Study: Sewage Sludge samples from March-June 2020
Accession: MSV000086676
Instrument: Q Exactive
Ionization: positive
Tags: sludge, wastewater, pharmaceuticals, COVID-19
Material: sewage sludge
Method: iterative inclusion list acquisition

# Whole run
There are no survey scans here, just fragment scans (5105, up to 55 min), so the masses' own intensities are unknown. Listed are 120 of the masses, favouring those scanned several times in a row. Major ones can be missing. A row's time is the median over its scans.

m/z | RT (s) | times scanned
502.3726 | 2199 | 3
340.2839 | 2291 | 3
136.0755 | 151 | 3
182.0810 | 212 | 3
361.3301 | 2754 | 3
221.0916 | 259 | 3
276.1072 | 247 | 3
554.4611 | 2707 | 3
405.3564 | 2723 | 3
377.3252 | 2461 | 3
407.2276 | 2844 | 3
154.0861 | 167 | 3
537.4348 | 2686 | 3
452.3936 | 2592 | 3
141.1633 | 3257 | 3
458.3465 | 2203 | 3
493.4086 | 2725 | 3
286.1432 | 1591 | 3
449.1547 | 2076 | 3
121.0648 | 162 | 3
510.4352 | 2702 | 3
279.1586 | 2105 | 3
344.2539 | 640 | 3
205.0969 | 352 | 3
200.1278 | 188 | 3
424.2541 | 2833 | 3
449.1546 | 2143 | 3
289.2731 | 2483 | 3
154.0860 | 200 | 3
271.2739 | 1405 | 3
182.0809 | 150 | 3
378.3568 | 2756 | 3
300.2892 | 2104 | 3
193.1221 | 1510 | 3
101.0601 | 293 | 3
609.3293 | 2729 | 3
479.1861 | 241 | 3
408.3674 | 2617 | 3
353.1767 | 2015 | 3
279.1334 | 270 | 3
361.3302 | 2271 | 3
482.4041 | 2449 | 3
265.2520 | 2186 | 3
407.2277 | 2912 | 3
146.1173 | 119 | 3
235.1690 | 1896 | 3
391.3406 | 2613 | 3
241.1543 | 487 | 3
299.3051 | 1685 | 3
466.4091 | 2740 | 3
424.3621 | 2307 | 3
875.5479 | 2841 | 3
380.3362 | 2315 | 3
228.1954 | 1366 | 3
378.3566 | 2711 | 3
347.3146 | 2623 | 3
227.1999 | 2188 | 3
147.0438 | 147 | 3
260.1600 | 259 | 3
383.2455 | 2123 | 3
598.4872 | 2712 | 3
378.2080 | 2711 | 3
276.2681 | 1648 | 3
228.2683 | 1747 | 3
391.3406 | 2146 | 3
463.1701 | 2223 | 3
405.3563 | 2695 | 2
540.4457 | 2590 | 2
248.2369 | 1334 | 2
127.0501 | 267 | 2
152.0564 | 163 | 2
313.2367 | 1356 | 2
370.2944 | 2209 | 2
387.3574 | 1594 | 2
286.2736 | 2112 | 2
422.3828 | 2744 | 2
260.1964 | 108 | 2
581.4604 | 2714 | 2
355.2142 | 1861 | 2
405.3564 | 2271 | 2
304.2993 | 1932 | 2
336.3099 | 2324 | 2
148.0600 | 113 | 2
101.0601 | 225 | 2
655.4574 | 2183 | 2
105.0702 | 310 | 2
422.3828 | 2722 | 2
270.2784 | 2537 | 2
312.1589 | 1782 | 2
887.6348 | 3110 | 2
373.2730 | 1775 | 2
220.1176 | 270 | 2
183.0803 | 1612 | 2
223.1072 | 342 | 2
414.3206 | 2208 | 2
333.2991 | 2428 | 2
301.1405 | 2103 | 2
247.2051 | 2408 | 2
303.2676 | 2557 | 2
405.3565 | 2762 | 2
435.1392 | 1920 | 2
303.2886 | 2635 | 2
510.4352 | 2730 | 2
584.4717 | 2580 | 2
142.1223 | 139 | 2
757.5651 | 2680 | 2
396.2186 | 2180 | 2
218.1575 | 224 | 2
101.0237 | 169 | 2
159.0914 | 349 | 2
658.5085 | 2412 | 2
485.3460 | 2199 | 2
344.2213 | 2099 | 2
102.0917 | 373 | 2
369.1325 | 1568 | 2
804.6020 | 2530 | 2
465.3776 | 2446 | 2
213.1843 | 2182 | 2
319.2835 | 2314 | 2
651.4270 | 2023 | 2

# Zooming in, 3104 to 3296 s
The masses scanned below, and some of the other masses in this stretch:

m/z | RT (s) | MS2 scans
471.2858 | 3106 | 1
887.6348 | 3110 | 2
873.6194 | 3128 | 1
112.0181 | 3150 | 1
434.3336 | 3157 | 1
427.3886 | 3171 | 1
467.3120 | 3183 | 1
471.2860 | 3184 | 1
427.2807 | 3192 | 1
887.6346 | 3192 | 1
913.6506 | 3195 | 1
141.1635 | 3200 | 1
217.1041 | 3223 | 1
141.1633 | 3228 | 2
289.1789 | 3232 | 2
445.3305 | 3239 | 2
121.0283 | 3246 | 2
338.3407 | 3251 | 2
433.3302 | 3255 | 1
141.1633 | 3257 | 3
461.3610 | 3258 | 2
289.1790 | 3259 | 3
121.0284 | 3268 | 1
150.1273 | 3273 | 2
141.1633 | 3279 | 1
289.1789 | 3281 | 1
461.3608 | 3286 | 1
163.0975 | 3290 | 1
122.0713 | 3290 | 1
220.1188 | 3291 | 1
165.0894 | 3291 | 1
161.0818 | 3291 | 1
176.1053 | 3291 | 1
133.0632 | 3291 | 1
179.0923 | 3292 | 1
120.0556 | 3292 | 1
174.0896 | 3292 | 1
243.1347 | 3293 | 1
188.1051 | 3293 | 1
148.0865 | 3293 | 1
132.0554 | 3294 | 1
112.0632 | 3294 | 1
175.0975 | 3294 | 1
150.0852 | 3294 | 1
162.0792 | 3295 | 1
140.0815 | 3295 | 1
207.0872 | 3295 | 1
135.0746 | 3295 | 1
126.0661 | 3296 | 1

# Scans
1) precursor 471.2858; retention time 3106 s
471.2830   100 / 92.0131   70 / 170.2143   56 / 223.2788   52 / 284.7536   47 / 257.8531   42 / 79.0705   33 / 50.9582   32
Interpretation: Composition C27H44KO4+; not identified further. Another ion of the same compound would help confirm this.

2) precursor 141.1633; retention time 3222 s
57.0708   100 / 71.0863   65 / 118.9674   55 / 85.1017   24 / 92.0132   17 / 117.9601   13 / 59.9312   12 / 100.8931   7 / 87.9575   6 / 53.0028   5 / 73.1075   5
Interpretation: Composition C10H21+; not identified further.
Peaks:
  57.0708 C4H9+
  71.0863 C5H11+
  85.1017 C6H13+

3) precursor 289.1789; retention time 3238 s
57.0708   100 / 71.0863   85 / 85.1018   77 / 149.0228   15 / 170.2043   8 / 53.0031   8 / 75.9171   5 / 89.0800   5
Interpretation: Best ion formula, uncertain: C18H25O3+. Another ion of the same compound would help confirm this.
Peaks:
  53.0031 C3HO+
  57.0708 C4H9+
  71.0863 C5H11+
  85.1018 C6H13+
  149.0228 C8H5O3+

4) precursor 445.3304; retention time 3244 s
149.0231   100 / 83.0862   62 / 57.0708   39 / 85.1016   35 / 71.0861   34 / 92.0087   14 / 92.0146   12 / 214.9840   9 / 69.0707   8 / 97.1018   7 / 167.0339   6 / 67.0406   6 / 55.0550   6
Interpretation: Ion C28H45O4+, likely [M+H]+ of C28H44O4; structure open.
Peaks:
  55.0550 C4H7+
  57.0708 C4H9+
  69.0707 C5H9+
  71.0861 C5H11+
  83.0862 C6H11+
  85.1016 C6H13+
  97.1018 C7H13+
  149.0231 C8H5O3+
  167.0339 C8H7O4+

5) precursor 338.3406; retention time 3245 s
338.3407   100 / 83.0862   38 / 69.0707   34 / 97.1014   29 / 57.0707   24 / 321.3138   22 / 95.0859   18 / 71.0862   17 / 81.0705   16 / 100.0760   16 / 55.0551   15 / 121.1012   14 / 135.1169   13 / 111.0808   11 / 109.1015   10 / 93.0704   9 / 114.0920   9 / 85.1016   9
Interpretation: Ion C22H44NO+, likely [M+H]+ of C22H43NO; structure open. Class: Fatty Acyls.
Peaks:
  55.0551 C4H7+
  57.0707 C4H9+
  69.0707 C5H9+
  71.0862 C5H11+
  81.0705 C6H9+
  83.0862 C6H11+
  85.1016 C6H13+
  93.0704 C7H9+
  95.0859 C7H11+
  97.1014 C7H13+
  100.0760 C5H10NO+
  109.1015 C8H13+
  111.0808 C7H11O+
  114.0920 C6H12NO+
  121.1012 C9H13+
  135.1169 C10H15+
  338.3407 precursor

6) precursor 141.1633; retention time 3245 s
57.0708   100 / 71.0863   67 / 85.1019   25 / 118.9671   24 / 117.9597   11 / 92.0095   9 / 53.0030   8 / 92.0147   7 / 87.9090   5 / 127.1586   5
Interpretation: Composition C10H21+; not identified further.
Peaks:
  57.0708 C4H9+
  71.0863 C5H11+
  85.1019 C6H13+

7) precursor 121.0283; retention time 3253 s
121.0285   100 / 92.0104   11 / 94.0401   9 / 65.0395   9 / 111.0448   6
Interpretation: Best ion formula, uncertain: C7H5O2+. A better scan would help confirm this.

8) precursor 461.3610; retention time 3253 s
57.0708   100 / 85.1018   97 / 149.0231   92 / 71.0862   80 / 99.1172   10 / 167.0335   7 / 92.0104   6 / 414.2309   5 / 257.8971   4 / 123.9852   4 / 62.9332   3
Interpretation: Tentatively CC(C)CCCCCCCCOC(=O)c1ccccc1C(=O)OCCCCCCCC(C)C or a related isomer (C29H48O4, [M+H]+). Class: Benzene and substituted derivatives.
Peaks:
  57.0708 C4H9+
  71.0862 C5H11+
  85.1018 C6H13+
  99.1172 C7H15+
  149.0231 C8H5O3+
  167.0335 C8H7O4+
Chance of each structure for C29H48O4 [M+H]+:
  0.16 CC(C)CCCCCCCCOC(=O)c1ccccc1C(=O)OCCCCCCCC(C)C
  0.08 1-O-decyl 2-O-undecyl benzene-1,2-dicarboxylate, CCCCCCCCCCCOC(=O)c1ccccc1C(=O)OCCCCCCCCCC
  0.05 CC(C)CCCCCCCCCCOC(=O)c1ccccc1C(=O)OCCCCCC(C)C
  0.04 1-O-decyl 2-O-(9-methyldecyl) benzene-1,2-dicarboxylate, CCCCCCCCCCOC(=O)c1ccccc1C(=O)OCCCCCCCCC(C)C
  0.03 2-O-(8-methylnonyl) 1-O-undecyl benzene-1,2-dicarboxylate, CCCCCCCCCCCOC(=O)c1ccccc1C(=O)OCCCCCCCC(C)C
  0.64 not listed

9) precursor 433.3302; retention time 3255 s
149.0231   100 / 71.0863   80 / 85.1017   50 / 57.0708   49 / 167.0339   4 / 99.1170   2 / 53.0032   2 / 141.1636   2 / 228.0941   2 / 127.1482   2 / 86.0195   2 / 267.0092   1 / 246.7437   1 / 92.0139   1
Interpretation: Ion C27H45O4+, likely [M+H]+ of C27H44O4; structure open. Class: Benzene and substituted derivatives.
Peaks:
  57.0708 C4H9+
  71.0863 C5H11+
  85.1017 C6H13+
  149.0231 C8H5O3+
Chance of each structure for C27H44O4 [M+H]+:
  0.14 CC(C)CCCCCCCOC(=O)c1ccccc1C(=O)OCCCCCCC(C)C
  0.09 2-O-decyl 1-O-nonyl benzene-1,2-dicarboxylate, CCCCCCCCCCOC(=O)c1ccccc1C(=O)OCCCCCCCCC
  0.77 not listed

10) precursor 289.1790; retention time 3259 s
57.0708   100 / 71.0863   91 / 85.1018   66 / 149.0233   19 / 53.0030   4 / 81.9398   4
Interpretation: Composition C18H25O3+; not identified further. Another ion of the same compound would help confirm this.
Peaks:
  53.0030 C3HO+
  57.0708 C4H9+
  71.0863 C5H11+
  85.1018 C6H13+
  149.0233 C8H5O3+

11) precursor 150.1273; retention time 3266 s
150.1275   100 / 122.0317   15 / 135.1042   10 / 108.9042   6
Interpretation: Best ion formula, uncertain: C10H16N+.

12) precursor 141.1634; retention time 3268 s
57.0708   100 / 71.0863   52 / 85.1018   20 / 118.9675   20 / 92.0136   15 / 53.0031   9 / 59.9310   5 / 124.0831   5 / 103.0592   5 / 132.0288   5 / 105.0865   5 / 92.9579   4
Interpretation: Composition C10H21+; not identified further.
Peaks:
  57.0708 C4H9+
  71.0863 C5H11+
  85.1018 C6H13+

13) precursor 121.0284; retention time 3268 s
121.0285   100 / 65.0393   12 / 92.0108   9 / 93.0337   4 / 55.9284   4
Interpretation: Composition C7H5O2+; not identified further.
Peaks:
  65.0393 C5H5+
  93.0337 C6H5O+
  121.0285 precursor
Chance of each structure for C7H4O2 [M+H]+:
  0.09 cyclopenta[b]furan-2-one, O=C1C=C2C=CC=C2O1
  0.03 8-oxabicyclo[3.2.1]octa-1(7),3,5-trien-2-one, O=c1ccc2ccc1o2
  0.03 3,7-dioxatricyclo[4.3.0.02,4]nona-1,5,8-triene, C1=c2occc2=C2OC12
  0.85 not listed

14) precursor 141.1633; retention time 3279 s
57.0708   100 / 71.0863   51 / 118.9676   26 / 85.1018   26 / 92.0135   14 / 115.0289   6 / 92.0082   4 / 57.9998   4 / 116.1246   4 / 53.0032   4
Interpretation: Composition C10H21+; not identified further.
Peaks:
  57.0708 C4H9+
  71.0863 C5H11+
  85.1018 C6H13+

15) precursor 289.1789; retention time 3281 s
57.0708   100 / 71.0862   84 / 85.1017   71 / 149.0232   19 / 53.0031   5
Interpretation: Composition C18H25O3+; not identified further. Another ion of the same compound would help confirm this.
Peaks:
  53.0031 C3HO+
  57.0708 C4H9+
  71.0862 C5H11+
  85.1017 C6H13+
  149.0232 C8H5O3+

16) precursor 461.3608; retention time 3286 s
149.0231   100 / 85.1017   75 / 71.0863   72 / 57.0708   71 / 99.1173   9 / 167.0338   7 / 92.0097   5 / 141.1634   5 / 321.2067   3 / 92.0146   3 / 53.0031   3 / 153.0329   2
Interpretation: Tentatively CC(C)CCCCCCCCOC(=O)c1ccccc1C(=O)OCCCCCCCC(C)C or a related isomer (C29H48O4, [M+H]+). Class: Benzene and substituted derivatives.
Peaks:
  57.0708 C4H9+
  71.0863 C5H11+
  85.1017 C6H13+
  99.1173 C7H15+
  141.1634 C10H21+
  149.0231 C8H5O3+
  167.0338 C8H7O4+
Chance of each structure for C29H48O4 [M+H]+:
  0.16 CC(C)CCCCCCCCOC(=O)c1ccccc1C(=O)OCCCCCCCC(C)C
  0.08 1-O-decyl 2-O-undecyl benzene-1,2-dicarboxylate, CCCCCCCCCCCOC(=O)c1ccccc1C(=O)OCCCCCCCCCC
  0.05 CC(C)CCCCCCCCCCOC(=O)c1ccccc1C(=O)OCCCCCC(C)C
  0.04 1-O-decyl 2-O-(9-methyldecyl) benzene-1,2-dicarboxylate, CCCCCCCCCCOC(=O)c1ccccc1C(=O)OCCCCCCCCC(C)C
  0.03 2-O-(8-methylnonyl) 1-O-undecyl benzene-1,2-dicarboxylate, CCCCCCCCCCCOC(=O)c1ccccc1C(=O)OCCCCCCCC(C)C
  0.64 not listed

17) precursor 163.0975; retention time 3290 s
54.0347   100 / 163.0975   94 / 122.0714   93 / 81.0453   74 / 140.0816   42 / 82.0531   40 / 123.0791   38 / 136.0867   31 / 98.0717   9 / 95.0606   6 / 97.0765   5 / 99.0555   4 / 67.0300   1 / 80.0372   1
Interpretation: Composition C8H11N4+; not identified further.
Peaks:
  54.0347 C3H4N+
  81.0453 C4H5N2+
  95.0606 C5H7N2+
  97.0765 C5H9N2+
  98.0717 C4H8N3+
  122.0714 C6H8N3+
  123.0791 C6H9N3+•
  136.0867 C7H10N3+
  163.0975 precursor

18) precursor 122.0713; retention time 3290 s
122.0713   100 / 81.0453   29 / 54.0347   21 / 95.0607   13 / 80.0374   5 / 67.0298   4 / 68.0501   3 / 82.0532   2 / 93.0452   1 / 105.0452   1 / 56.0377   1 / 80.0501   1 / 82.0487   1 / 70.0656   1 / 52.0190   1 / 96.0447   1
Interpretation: Composition C6H8N3+; not identified further.
Peaks:
  54.0347 C3H4N+
  67.0298 C3H3N2+
  68.0501 C4H6N+
  80.0374 C4H4N2+•
  81.0453 C4H5N2+
  93.0452 C5H5N2+
  95.0607 C5H7N2+
  105.0452 C6H5N2+
  122.0713 precursor

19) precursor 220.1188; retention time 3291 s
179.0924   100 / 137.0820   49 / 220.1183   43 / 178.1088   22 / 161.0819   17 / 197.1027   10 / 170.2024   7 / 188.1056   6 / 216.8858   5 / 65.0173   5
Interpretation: Composition C10H14N5O+; not identified further.
Peaks:
  137.0820 C6H9N4+
  161.0819 C8H9N4+
  178.1088 C8H12N5+
  179.0924 C8H11N4O+
  220.1183 precursor

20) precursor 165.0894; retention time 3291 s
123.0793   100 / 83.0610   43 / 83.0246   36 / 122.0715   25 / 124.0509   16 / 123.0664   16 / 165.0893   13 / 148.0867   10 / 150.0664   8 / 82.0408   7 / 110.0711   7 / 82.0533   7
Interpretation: Mass differences fit C2H2O to 123.0793. Fragments with one fitting formula: 124.0509 C5H6N3O+, 123.0664 C5H7N4+, 122.0715 C6H8N3+, 110.0711 C5H8N3+. Formula: undetermined. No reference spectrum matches.

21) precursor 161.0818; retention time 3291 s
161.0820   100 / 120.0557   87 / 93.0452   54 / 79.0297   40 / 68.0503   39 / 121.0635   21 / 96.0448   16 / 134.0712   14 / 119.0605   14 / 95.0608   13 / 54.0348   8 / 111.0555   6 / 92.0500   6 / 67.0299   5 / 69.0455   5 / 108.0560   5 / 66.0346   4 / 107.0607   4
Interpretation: Composition C8H9N4+; not identified further.
Peaks:
  54.0348 C3H4N+
  66.0346 C4H4N+
  67.0299 C3H3N2+
  68.0503 C4H6N+
  69.0455 C3H5N2+
  79.0297 C4H3N2+
  92.0500 C6H6N+
  93.0452 C5H5N2+
  95.0608 C5H7N2+
  107.0607 C6H7N2+
  108.0560 C5H6N3+
  119.0605 C7H7N2+
  120.0557 C6H6N3+
  121.0635 C6H7N3+•
  134.0712 C7H8N3+
  161.0820 precursor

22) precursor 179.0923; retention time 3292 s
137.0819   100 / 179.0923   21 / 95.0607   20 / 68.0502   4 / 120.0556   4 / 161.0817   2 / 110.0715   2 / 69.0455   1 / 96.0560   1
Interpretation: Ion C8H11N4O+, likely [M+H]+ of C8H10N4O; structure open.
Peaks:
  68.0502 C4H6N+
  95.0607 C5H7N2+
  137.0819 C6H9N4+
  179.0923 precursor

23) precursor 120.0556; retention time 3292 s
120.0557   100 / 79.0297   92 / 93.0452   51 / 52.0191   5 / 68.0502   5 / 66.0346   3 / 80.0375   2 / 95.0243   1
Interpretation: Composition C6H6N3+; not identified further.
Peaks:
  52.0191 C3H2N+
  79.0297 C4H3N2+
  93.0452 C5H5N2+
  120.0557 precursor

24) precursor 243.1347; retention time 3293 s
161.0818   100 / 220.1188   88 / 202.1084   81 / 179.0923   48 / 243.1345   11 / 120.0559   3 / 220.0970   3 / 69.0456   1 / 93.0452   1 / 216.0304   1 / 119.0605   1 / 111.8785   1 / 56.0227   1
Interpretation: Composition C12H15N6+; not identified further. Another ion of the same compound would help confirm this.
Peaks:
  161.0818 C8H9N4+
  202.1084 C10H12N5+
  243.1345 precursor

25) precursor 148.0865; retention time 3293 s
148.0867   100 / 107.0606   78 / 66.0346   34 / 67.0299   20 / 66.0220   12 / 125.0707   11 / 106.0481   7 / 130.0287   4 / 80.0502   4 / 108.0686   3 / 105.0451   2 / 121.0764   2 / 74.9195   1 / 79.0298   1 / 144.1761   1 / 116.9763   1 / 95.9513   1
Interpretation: Composition C8H10N3+; not identified further.
Peaks:
  66.0220 C3H2N2+•
  66.0346 C4H4N+
  67.0299 C3H3N2+
  80.0502 C5H6N+
  107.0606 C6H7N2+
  148.0867 precursor

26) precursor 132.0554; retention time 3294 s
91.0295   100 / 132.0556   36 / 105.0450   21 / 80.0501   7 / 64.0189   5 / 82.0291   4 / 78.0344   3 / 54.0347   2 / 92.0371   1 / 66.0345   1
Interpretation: Composition C7H6N3+; not identified further.
Peaks:
  64.0189 C4H2N+
  91.0295 C5H3N2+
  105.0450 C6H5N2+
  132.0556 precursor

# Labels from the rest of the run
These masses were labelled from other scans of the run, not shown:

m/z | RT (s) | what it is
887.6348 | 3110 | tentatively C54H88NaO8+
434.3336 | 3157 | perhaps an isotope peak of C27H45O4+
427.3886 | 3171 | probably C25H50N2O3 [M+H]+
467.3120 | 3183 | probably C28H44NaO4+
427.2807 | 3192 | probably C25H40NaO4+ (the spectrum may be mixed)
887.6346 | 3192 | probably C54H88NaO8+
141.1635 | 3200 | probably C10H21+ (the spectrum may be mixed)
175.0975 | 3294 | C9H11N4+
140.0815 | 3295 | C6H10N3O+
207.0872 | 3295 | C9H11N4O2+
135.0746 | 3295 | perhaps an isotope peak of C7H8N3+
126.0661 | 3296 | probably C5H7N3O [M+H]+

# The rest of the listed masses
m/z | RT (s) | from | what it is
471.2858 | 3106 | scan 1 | probably C27H44KO4+
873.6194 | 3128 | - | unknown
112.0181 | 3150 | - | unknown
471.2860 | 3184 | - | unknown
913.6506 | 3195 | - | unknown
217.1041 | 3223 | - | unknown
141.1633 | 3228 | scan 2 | C10H21+
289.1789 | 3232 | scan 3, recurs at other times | tentatively C18H25O3+ (perhaps background, or a peak's tail)
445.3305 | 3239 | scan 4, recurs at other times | probably C28H44O4 [M+H]+ (perhaps background, or a peak's tail)
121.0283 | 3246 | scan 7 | tentatively C7H5O2+
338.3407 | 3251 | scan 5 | probably C22H43NO [M+H]+
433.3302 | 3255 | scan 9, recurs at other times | probably C27H44O4 [M+H]+ (perhaps background, or a peak's tail)
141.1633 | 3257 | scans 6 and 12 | C10H21+
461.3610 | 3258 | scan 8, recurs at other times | tentatively CC(C)CCCCCCCCOC(=O)c1ccccc1C(=O)OCCCCCCCC(C)C or an isomer, C29H48O4 [M+H]+, usually a lab contaminant (perhaps background, or a peak's tail)
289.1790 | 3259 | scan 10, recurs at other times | probably C18H25O3+ (perhaps background, or a peak's tail)
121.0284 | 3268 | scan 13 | C7H5O2+
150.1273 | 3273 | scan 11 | tentatively C10H16N+
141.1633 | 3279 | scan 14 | C10H21+
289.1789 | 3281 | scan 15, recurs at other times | probably C18H25O3+ (perhaps background, or a peak's tail)
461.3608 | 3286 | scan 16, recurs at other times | tentatively CC(C)CCCCCCCCOC(=O)c1ccccc1C(=O)OCCCCCCCC(C)C or an isomer, C29H48O4 [M+H]+, usually a lab contaminant (perhaps background, or a peak's tail)
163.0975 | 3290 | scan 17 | C8H11N4+
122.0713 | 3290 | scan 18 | C6H8N3+
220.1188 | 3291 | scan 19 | C10H14N5O+
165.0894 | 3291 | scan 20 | unknown
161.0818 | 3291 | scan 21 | C8H9N4+
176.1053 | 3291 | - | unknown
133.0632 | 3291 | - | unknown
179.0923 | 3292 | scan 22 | probably C8H10N4O [M+H]+
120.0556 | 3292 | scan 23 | C6H6N3+
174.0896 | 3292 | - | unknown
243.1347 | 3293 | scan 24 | probably C12H15N6+
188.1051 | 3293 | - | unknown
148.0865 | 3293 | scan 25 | C8H10N3+
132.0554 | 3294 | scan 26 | C7H6N3+
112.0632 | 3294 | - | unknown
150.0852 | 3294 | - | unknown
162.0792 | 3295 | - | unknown